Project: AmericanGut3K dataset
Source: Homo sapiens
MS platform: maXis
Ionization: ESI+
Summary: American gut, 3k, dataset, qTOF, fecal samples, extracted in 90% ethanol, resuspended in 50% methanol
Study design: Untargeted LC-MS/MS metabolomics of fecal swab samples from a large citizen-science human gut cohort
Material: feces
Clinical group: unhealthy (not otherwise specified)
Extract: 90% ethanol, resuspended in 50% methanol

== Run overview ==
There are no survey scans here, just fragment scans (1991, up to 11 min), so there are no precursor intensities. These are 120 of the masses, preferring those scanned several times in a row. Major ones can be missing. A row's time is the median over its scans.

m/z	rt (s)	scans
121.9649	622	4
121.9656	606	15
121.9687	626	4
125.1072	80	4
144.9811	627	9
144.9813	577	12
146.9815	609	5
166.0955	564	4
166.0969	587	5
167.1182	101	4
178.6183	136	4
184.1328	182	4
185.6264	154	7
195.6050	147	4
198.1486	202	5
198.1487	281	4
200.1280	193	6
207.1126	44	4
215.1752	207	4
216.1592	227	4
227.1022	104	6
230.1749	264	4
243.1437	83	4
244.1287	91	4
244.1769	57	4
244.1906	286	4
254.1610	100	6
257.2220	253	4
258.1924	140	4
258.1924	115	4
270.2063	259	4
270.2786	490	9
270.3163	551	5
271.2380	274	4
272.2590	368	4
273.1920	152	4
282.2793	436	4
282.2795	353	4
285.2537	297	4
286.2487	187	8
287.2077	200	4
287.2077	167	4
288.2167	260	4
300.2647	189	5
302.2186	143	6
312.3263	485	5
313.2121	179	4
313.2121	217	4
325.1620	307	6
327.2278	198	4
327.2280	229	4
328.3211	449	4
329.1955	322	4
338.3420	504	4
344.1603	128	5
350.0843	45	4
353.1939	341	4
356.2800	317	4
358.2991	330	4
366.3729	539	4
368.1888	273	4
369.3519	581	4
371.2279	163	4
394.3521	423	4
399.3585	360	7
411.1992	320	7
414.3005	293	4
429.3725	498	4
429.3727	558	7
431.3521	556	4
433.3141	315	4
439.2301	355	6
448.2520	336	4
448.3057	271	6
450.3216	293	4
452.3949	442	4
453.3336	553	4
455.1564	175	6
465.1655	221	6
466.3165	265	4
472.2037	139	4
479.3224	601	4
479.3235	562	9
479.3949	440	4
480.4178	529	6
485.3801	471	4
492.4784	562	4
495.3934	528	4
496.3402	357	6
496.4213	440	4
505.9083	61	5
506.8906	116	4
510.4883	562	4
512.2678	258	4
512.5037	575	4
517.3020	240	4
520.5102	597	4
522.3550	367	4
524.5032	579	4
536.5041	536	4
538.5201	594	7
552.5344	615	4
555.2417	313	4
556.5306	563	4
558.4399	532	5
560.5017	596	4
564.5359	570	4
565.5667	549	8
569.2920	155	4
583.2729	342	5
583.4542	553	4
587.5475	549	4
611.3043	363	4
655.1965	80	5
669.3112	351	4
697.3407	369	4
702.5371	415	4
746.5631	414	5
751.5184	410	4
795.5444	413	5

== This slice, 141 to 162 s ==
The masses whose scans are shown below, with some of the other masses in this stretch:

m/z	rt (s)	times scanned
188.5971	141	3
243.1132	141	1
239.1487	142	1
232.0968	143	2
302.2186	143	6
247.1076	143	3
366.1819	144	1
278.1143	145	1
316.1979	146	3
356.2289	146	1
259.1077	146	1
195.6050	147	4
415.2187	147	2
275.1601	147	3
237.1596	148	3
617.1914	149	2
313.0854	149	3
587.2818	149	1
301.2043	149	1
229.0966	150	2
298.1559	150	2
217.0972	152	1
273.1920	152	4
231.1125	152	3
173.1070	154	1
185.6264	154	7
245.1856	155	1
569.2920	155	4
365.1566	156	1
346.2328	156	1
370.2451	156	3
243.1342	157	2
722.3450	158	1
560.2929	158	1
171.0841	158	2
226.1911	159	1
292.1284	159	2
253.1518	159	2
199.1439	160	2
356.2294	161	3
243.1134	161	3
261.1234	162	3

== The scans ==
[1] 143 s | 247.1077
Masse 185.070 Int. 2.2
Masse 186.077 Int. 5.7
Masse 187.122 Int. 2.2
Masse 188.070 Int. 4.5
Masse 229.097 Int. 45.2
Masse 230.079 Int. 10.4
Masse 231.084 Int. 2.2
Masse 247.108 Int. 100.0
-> C13H15N2O3+; most likely C13H14N2O3 as [M+H]+. No structure assigned. Estimated probability 0.95.

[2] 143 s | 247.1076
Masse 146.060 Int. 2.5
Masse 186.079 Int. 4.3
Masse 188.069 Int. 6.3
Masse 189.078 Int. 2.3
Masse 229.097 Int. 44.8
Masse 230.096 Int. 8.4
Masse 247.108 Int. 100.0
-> C13H15N2O3+; most likely C13H14N2O3 as [M+H]+. No structure assigned. Estimated probability 0.97.

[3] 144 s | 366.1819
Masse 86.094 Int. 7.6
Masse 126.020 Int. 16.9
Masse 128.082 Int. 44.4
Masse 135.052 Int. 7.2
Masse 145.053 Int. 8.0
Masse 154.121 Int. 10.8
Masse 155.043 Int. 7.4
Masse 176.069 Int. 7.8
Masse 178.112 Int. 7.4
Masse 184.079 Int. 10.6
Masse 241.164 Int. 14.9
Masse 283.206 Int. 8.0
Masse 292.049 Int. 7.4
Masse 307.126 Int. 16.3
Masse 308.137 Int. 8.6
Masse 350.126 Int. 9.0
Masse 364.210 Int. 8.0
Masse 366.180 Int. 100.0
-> No formula scored well. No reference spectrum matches.

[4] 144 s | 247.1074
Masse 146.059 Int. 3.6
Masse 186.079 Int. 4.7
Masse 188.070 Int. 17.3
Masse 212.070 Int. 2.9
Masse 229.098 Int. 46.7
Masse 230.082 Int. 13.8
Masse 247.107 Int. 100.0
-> C13H15N2O3+; most likely C13H14N2O3 as [M+H]+. No structure assigned. Estimated probability 0.95.

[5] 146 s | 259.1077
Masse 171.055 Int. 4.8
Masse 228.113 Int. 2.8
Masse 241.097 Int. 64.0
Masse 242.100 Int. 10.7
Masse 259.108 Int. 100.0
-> Peaks explained: 241.097 C14H13N2O2+, 171.055 C10H7N2O+. C14H15N2O3+; most likely C14H14N2O3 as [M+H]+. No structure assigned. Estimated probability 0.98.
Structure candidates for C14H14N2O3 [M+H]+, most likely first:
CC1CCc2ccc(N)c3c(=O)c(C(=O)O)cn1c23: 9%
O=C(O)c1cccc2c(=O)n3c(nc12)CCCCC3 (in silico): 7%
CC1CCc2cc(N)cc3c(=O)c(C(=O)O)cn1c23: 4%
other: 80%

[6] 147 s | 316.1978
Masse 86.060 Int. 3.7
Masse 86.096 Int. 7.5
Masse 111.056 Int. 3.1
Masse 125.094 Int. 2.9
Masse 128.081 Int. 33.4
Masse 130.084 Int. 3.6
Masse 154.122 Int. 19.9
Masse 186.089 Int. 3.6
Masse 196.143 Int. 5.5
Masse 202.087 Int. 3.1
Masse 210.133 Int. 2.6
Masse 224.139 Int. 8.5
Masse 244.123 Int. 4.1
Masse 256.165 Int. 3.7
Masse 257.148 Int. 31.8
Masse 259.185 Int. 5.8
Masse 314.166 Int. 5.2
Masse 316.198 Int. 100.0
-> By mass alone: 86.096 C5H12N+, 86.060 C4H8NO+. No formula scored well. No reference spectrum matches.

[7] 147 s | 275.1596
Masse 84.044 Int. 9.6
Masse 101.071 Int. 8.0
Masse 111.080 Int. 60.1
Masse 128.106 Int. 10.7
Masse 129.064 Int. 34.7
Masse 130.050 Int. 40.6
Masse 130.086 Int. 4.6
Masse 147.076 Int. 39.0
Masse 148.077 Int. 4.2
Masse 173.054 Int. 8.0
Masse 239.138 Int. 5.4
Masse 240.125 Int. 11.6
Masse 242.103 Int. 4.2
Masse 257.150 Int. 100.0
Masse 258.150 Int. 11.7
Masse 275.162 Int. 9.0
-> C12H23N2O5+; most likely C12H22N2O5 as [M+H]+. No structure assigned. Estimated probability 0.96.

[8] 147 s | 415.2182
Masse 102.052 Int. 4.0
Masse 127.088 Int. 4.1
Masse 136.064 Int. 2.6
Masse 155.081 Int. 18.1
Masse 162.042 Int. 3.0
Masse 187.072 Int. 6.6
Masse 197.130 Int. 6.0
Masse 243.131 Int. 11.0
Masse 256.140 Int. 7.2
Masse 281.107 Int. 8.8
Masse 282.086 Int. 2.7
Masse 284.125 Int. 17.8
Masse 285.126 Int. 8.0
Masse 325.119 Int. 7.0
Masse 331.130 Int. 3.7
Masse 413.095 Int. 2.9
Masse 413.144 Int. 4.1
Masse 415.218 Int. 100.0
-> Ion formula C18H31N4O7+; adduct and structure open. This scan alone may not settle the call.

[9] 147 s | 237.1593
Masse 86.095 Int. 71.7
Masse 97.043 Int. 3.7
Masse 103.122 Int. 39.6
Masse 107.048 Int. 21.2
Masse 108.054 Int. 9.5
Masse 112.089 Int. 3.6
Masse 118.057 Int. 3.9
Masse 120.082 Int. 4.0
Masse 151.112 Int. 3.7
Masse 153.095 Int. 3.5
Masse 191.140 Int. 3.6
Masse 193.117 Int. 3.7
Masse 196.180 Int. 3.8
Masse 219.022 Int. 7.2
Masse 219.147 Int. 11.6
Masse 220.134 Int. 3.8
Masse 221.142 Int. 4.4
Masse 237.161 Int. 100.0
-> Precursor loses H2O to 219.147. Ion formula C13H21N2O2+; adduct and structure open. This scan alone may not settle the call. Estimated probability 0.92.

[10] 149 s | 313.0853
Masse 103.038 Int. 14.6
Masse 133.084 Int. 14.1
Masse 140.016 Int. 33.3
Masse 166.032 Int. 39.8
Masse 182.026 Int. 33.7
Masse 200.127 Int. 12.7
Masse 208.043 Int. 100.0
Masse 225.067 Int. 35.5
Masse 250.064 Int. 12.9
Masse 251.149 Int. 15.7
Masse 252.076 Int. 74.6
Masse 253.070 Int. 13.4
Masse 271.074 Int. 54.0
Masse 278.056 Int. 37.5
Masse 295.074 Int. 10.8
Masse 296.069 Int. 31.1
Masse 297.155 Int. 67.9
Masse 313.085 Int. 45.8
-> Precursor loses H2O to 295.074, C2H2O to 271.074. Ion formula C13H17N2O5S+; adduct and structure open. This scan alone may not settle the call.

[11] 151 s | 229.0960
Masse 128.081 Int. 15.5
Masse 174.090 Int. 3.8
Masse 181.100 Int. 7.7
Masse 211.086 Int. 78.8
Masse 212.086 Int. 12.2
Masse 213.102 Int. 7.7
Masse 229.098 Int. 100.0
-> Precursor loses H2O to 211.086. Tentative composition C13H13N2O2+. This scan alone may not settle the call. Estimated probability 0.88.
Structure candidates for C13H12N2O2 [M+H]+, most likely first:
CC1=NC(C(=O)O)Cc2c1[nH]c1ccccc21: 45%
other: 55%

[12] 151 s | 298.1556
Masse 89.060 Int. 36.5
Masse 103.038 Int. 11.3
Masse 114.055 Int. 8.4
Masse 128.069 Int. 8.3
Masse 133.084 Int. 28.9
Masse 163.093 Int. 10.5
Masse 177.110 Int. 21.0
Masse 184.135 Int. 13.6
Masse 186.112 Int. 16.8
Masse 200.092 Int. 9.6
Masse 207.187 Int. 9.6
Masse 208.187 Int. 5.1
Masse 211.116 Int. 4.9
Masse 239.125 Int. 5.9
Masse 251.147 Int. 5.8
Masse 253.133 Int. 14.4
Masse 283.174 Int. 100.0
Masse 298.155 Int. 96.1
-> Precursor loses CH3NO to 253.133. By mass alone: 114.055 C5H8NO2+, 89.060 C4H9O2+. No formula scored well. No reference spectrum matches.

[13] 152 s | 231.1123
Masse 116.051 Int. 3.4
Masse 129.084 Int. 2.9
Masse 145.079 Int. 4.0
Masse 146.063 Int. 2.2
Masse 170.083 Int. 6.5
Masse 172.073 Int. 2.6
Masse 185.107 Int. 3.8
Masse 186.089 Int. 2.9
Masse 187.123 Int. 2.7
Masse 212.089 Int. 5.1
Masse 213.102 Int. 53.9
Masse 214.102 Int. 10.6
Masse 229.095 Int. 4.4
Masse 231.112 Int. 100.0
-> Precursor loses H2O to 213.102. Peaks explained: 213.102 C13H13N2O+, 187.123 C12H15N2+, 185.107 C12H13N2+. C13H15N2O2+; most likely C13H14N2O2 as [M+H]+. No structure assigned. Estimated probability 0.74.

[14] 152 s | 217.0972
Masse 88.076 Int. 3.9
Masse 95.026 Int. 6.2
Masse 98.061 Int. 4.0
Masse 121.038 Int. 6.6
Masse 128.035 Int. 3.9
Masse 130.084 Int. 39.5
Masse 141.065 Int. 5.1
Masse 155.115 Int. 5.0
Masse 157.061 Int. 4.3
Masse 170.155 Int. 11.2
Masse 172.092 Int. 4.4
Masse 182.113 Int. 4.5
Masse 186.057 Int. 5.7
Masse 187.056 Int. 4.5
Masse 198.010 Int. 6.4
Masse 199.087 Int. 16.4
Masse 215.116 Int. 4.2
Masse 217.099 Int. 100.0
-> Precursor loses H2O to 199.087. By mass alone: 88.076 C4H10NO+. No formula scored well. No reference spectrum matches.

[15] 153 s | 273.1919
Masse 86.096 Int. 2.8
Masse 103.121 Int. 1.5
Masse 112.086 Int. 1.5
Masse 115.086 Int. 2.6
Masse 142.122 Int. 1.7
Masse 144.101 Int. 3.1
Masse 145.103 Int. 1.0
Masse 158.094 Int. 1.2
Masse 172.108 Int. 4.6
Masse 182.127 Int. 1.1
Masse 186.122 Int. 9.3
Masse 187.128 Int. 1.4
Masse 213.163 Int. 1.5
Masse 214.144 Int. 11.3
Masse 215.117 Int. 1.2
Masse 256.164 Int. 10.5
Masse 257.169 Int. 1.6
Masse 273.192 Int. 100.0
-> Tentative composition C12H25N4O3+. Estimated probability 0.66.

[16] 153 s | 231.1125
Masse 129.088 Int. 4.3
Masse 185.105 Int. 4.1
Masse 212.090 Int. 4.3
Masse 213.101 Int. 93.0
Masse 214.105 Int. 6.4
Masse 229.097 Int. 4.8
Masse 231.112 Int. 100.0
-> Precursor loses H2O to 213.101. Ion formula C13H15N2O2+; adduct and structure open. This scan alone may not settle the call. Estimated probability 0.96.

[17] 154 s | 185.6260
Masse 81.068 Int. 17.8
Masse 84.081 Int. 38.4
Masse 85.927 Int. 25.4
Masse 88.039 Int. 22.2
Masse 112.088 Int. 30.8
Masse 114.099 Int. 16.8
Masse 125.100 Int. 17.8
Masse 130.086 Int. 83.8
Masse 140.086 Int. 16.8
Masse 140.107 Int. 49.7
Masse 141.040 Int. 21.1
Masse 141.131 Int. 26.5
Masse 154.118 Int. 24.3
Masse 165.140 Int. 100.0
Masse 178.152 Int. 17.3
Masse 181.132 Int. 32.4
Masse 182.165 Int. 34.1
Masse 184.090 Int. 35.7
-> No formula scored well. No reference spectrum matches.

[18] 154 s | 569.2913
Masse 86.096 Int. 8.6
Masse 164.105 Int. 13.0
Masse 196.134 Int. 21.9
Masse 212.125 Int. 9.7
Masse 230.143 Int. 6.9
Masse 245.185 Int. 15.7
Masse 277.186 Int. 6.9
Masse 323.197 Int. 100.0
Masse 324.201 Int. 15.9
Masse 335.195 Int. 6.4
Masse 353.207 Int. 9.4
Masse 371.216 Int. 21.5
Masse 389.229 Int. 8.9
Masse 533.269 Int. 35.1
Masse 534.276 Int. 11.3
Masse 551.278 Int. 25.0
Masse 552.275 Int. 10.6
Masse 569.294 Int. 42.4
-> Precursor loses H2O to 551.278, 2 H2O to 533.269, C12H20O10 to 245.185. By mass alone: 86.096 C5H12N+. No formula scored well. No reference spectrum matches.

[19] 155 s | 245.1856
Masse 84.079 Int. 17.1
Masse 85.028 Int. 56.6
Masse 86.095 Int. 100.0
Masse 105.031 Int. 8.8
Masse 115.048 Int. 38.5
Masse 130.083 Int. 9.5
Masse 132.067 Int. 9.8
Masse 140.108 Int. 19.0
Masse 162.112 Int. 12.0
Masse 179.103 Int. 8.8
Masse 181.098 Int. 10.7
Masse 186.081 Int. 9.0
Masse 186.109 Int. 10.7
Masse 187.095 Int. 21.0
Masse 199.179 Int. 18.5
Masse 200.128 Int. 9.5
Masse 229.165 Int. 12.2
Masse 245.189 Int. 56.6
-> Precursor loses CH2O2 to 199.179. By mass alone: 162.112 C7H16NO3+, 85.028 C4H5O2+. No formula scored well. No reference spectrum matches.

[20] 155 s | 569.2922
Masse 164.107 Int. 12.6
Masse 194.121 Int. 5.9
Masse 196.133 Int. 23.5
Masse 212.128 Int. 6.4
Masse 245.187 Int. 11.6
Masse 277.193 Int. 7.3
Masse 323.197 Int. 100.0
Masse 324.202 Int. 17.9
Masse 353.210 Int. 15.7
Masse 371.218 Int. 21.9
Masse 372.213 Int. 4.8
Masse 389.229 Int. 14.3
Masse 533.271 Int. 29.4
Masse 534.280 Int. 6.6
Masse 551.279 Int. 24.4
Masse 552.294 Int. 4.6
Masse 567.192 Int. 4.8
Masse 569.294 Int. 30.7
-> Precursor loses H2O to 551.279, 2 H2O to 533.271, C6H12O6 to 389.229, C12H20O10 to 245.187. No formula scored well. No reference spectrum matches.

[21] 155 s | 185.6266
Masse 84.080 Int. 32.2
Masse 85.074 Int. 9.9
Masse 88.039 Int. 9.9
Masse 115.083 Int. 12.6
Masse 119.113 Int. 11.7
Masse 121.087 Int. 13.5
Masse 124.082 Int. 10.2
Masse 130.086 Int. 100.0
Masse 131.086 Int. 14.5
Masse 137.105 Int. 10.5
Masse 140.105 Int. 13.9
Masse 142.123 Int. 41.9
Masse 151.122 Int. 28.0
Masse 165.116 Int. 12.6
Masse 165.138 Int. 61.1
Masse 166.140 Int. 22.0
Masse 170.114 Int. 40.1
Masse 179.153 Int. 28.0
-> No formula scored well. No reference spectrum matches.

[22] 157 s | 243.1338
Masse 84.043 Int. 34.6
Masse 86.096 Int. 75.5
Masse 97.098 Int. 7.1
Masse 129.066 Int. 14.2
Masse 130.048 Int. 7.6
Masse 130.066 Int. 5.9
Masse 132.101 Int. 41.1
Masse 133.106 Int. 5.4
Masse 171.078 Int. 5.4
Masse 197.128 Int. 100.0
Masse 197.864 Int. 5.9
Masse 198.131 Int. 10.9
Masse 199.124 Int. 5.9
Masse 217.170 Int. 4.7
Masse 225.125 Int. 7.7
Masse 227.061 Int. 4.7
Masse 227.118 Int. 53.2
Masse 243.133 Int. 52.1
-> Assigned ions: 197.128 C10H17N2O2+, 132.101 C6H14NO2+, 86.096 C5H12N+. C11H19N2O4+; most likely C11H18N2O4 as [M+H]+. No structure assigned. Estimated probability 0.96.
Structure candidates for C11H18N2O4 [M+H]+, most likely first:
Pyroglutamylleucine, CC(C)CC(NC(=O)C1CCC(=O)N1)C(=O)O: 21%
PyroglutamylIsoleucine, CCC(C)C(NC(=O)C1CCC(=O)N1)C(=O)O: 5%
2-[(5-oxopyrrolidine-2-carbonyl)amino]hexanoic acid, CCCCC(NC(=O)C1CCC(=O)N1)C(=O)O: 4%
other: 70%

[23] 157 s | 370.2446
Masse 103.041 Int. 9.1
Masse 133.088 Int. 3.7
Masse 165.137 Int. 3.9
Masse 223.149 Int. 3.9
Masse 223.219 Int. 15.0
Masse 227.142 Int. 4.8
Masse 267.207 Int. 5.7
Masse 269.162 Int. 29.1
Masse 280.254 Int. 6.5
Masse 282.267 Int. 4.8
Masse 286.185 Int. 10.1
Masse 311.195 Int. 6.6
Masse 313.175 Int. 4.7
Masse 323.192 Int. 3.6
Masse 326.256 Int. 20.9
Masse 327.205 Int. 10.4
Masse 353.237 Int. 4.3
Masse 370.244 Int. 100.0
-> By mass alone: 165.137 C10H17N2+. No formula scored well. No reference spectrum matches.

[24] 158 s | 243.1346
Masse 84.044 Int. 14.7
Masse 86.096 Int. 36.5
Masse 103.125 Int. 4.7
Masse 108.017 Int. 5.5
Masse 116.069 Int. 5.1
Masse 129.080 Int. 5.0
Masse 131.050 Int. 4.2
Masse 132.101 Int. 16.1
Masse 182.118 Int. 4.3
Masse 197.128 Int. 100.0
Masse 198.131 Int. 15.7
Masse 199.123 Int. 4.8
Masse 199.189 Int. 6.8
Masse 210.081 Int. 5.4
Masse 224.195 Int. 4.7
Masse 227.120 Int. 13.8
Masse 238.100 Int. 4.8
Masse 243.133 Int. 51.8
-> Fragments: 197.128 C10H17N2O2+, 132.101 C6H14NO2+, 86.096 C5H12N+, 84.044 C4H6NO+. C11H19N2O4+; most likely C11H18N2O4 as [M+H]+. No structure assigned. Estimated probability 0.98. Likely class: Carboxylic acids and derivatives.
Structure candidates for C11H18N2O4 [M+H]+, most likely first:
Pyroglutamylleucine, CC(C)CC(NC(=O)C1CCC(=O)N1)C(=O)O: 38%
PyroglutamylIsoleucine, CCC(C)C(NC(=O)C1CCC(=O)N1)C(=O)O: 9%
2-[(5-oxopyrrolidine-2-carbonyl)amino]hexanoic acid, CCCCC(NC(=O)C1CCC(=O)N1)C(=O)O: 3%
other: 50%

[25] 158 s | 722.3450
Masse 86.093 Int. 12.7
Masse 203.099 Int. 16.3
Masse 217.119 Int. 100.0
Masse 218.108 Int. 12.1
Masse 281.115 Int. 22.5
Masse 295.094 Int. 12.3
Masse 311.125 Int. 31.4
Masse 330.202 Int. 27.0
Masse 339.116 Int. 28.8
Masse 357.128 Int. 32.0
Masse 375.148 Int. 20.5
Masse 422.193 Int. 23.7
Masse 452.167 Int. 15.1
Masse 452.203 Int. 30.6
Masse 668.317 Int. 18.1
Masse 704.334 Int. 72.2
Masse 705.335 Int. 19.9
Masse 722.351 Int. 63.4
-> Precursor loses H2O to 704.334. Formula candidates: C33H53N3NaO13+, score 0.09. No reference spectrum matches.

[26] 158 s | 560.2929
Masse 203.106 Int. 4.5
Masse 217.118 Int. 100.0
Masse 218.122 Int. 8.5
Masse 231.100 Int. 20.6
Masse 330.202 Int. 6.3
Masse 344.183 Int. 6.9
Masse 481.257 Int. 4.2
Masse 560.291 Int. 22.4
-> C24H42N5O10+; most likely C24H41N5O10 as [M+H]+. No structure assigned. Estimated probability 0.93. Likely class: Polypeptides.
Structure candidates for C24H41N5O10 [M+H]+, most likely first:
CCC(C)C(NC(=O)C(CCC(=O)O)NC(=O)C(N)C(C)O)C(=O)N1CCCC1C(=O)NC(C(=O)O)C(C)O (in silico): 12%
CC(C)CC(NC(=O)C(CCC(=O)O)NC(=O)C(N)C(C)O)C(=O)N1CCCC1C(=O)NC(C(=O)O)C(C)O (in silico): 7%
other: 81%

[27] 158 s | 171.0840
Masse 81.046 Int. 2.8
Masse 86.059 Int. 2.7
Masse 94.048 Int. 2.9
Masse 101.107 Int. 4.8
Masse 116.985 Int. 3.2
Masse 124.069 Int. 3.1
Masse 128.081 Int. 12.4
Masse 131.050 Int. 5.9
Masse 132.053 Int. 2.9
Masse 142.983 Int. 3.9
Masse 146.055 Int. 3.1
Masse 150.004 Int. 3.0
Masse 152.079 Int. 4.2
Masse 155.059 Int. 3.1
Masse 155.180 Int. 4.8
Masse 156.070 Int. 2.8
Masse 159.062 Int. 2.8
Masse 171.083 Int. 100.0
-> No formula scored well. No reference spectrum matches.

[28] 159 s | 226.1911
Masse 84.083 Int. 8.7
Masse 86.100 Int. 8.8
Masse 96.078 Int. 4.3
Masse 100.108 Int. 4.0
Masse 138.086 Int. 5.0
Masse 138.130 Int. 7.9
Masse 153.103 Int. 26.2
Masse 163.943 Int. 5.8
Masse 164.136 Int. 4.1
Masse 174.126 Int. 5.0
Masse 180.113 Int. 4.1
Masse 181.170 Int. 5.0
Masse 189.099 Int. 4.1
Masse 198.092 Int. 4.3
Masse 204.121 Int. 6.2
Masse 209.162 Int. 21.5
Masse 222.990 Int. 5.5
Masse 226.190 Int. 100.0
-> Precursor loses CH3NO to 181.170. No formula scored well. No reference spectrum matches.

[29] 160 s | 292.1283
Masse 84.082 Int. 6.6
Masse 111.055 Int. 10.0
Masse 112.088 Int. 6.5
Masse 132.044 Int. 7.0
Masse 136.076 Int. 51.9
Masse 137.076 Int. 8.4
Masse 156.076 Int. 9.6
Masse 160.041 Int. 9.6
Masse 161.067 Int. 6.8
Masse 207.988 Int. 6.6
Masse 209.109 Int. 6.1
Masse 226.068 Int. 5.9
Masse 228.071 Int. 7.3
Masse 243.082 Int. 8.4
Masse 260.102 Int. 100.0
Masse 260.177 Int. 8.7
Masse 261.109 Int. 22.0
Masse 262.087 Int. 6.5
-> Precursor loses CH4O to 260.102. By mass alone: 156.076 C6H10N3O2+, 111.055 C5H7N2O+. No formula scored well. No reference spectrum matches.

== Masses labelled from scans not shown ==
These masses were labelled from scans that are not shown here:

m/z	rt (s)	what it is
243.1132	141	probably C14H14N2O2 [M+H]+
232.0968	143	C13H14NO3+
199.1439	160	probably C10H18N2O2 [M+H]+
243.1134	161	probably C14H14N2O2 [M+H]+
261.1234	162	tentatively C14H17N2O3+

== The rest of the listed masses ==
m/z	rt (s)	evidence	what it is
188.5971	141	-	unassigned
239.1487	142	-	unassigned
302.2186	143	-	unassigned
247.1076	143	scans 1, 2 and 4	probably C13H14N2O3 [M+H]+
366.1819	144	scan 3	unassigned
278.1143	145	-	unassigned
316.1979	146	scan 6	unassigned
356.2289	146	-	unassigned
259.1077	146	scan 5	probably C14H14N2O3 [M+H]+
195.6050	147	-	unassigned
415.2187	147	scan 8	probably C18H31N4O7+
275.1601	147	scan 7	probably C12H22N2O5 [M+H]+
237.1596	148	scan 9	probably C13H21N2O2+
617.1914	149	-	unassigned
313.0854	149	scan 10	probably C13H17N2O5S+
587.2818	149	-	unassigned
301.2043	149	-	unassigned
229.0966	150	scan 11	tentatively C13H13N2O2+
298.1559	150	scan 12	unassigned
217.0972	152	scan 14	unassigned
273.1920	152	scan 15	tentatively C12H25N4O3+
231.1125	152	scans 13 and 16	probably C13H14N2O2 [M+H]+
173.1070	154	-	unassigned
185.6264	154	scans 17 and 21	unassigned
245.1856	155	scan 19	unassigned
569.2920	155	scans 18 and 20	unassigned
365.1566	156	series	probably a PEG-type polymer or detergent, one of a series with steps of C2H4O
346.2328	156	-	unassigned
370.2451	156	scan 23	unassigned
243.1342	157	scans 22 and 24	probably C11H18N2O4 [M+H]+
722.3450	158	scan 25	unassigned
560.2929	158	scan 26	probably C24H41N5O10 [M+H]+
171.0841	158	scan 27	unassigned
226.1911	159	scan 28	unassigned
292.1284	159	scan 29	unassigned
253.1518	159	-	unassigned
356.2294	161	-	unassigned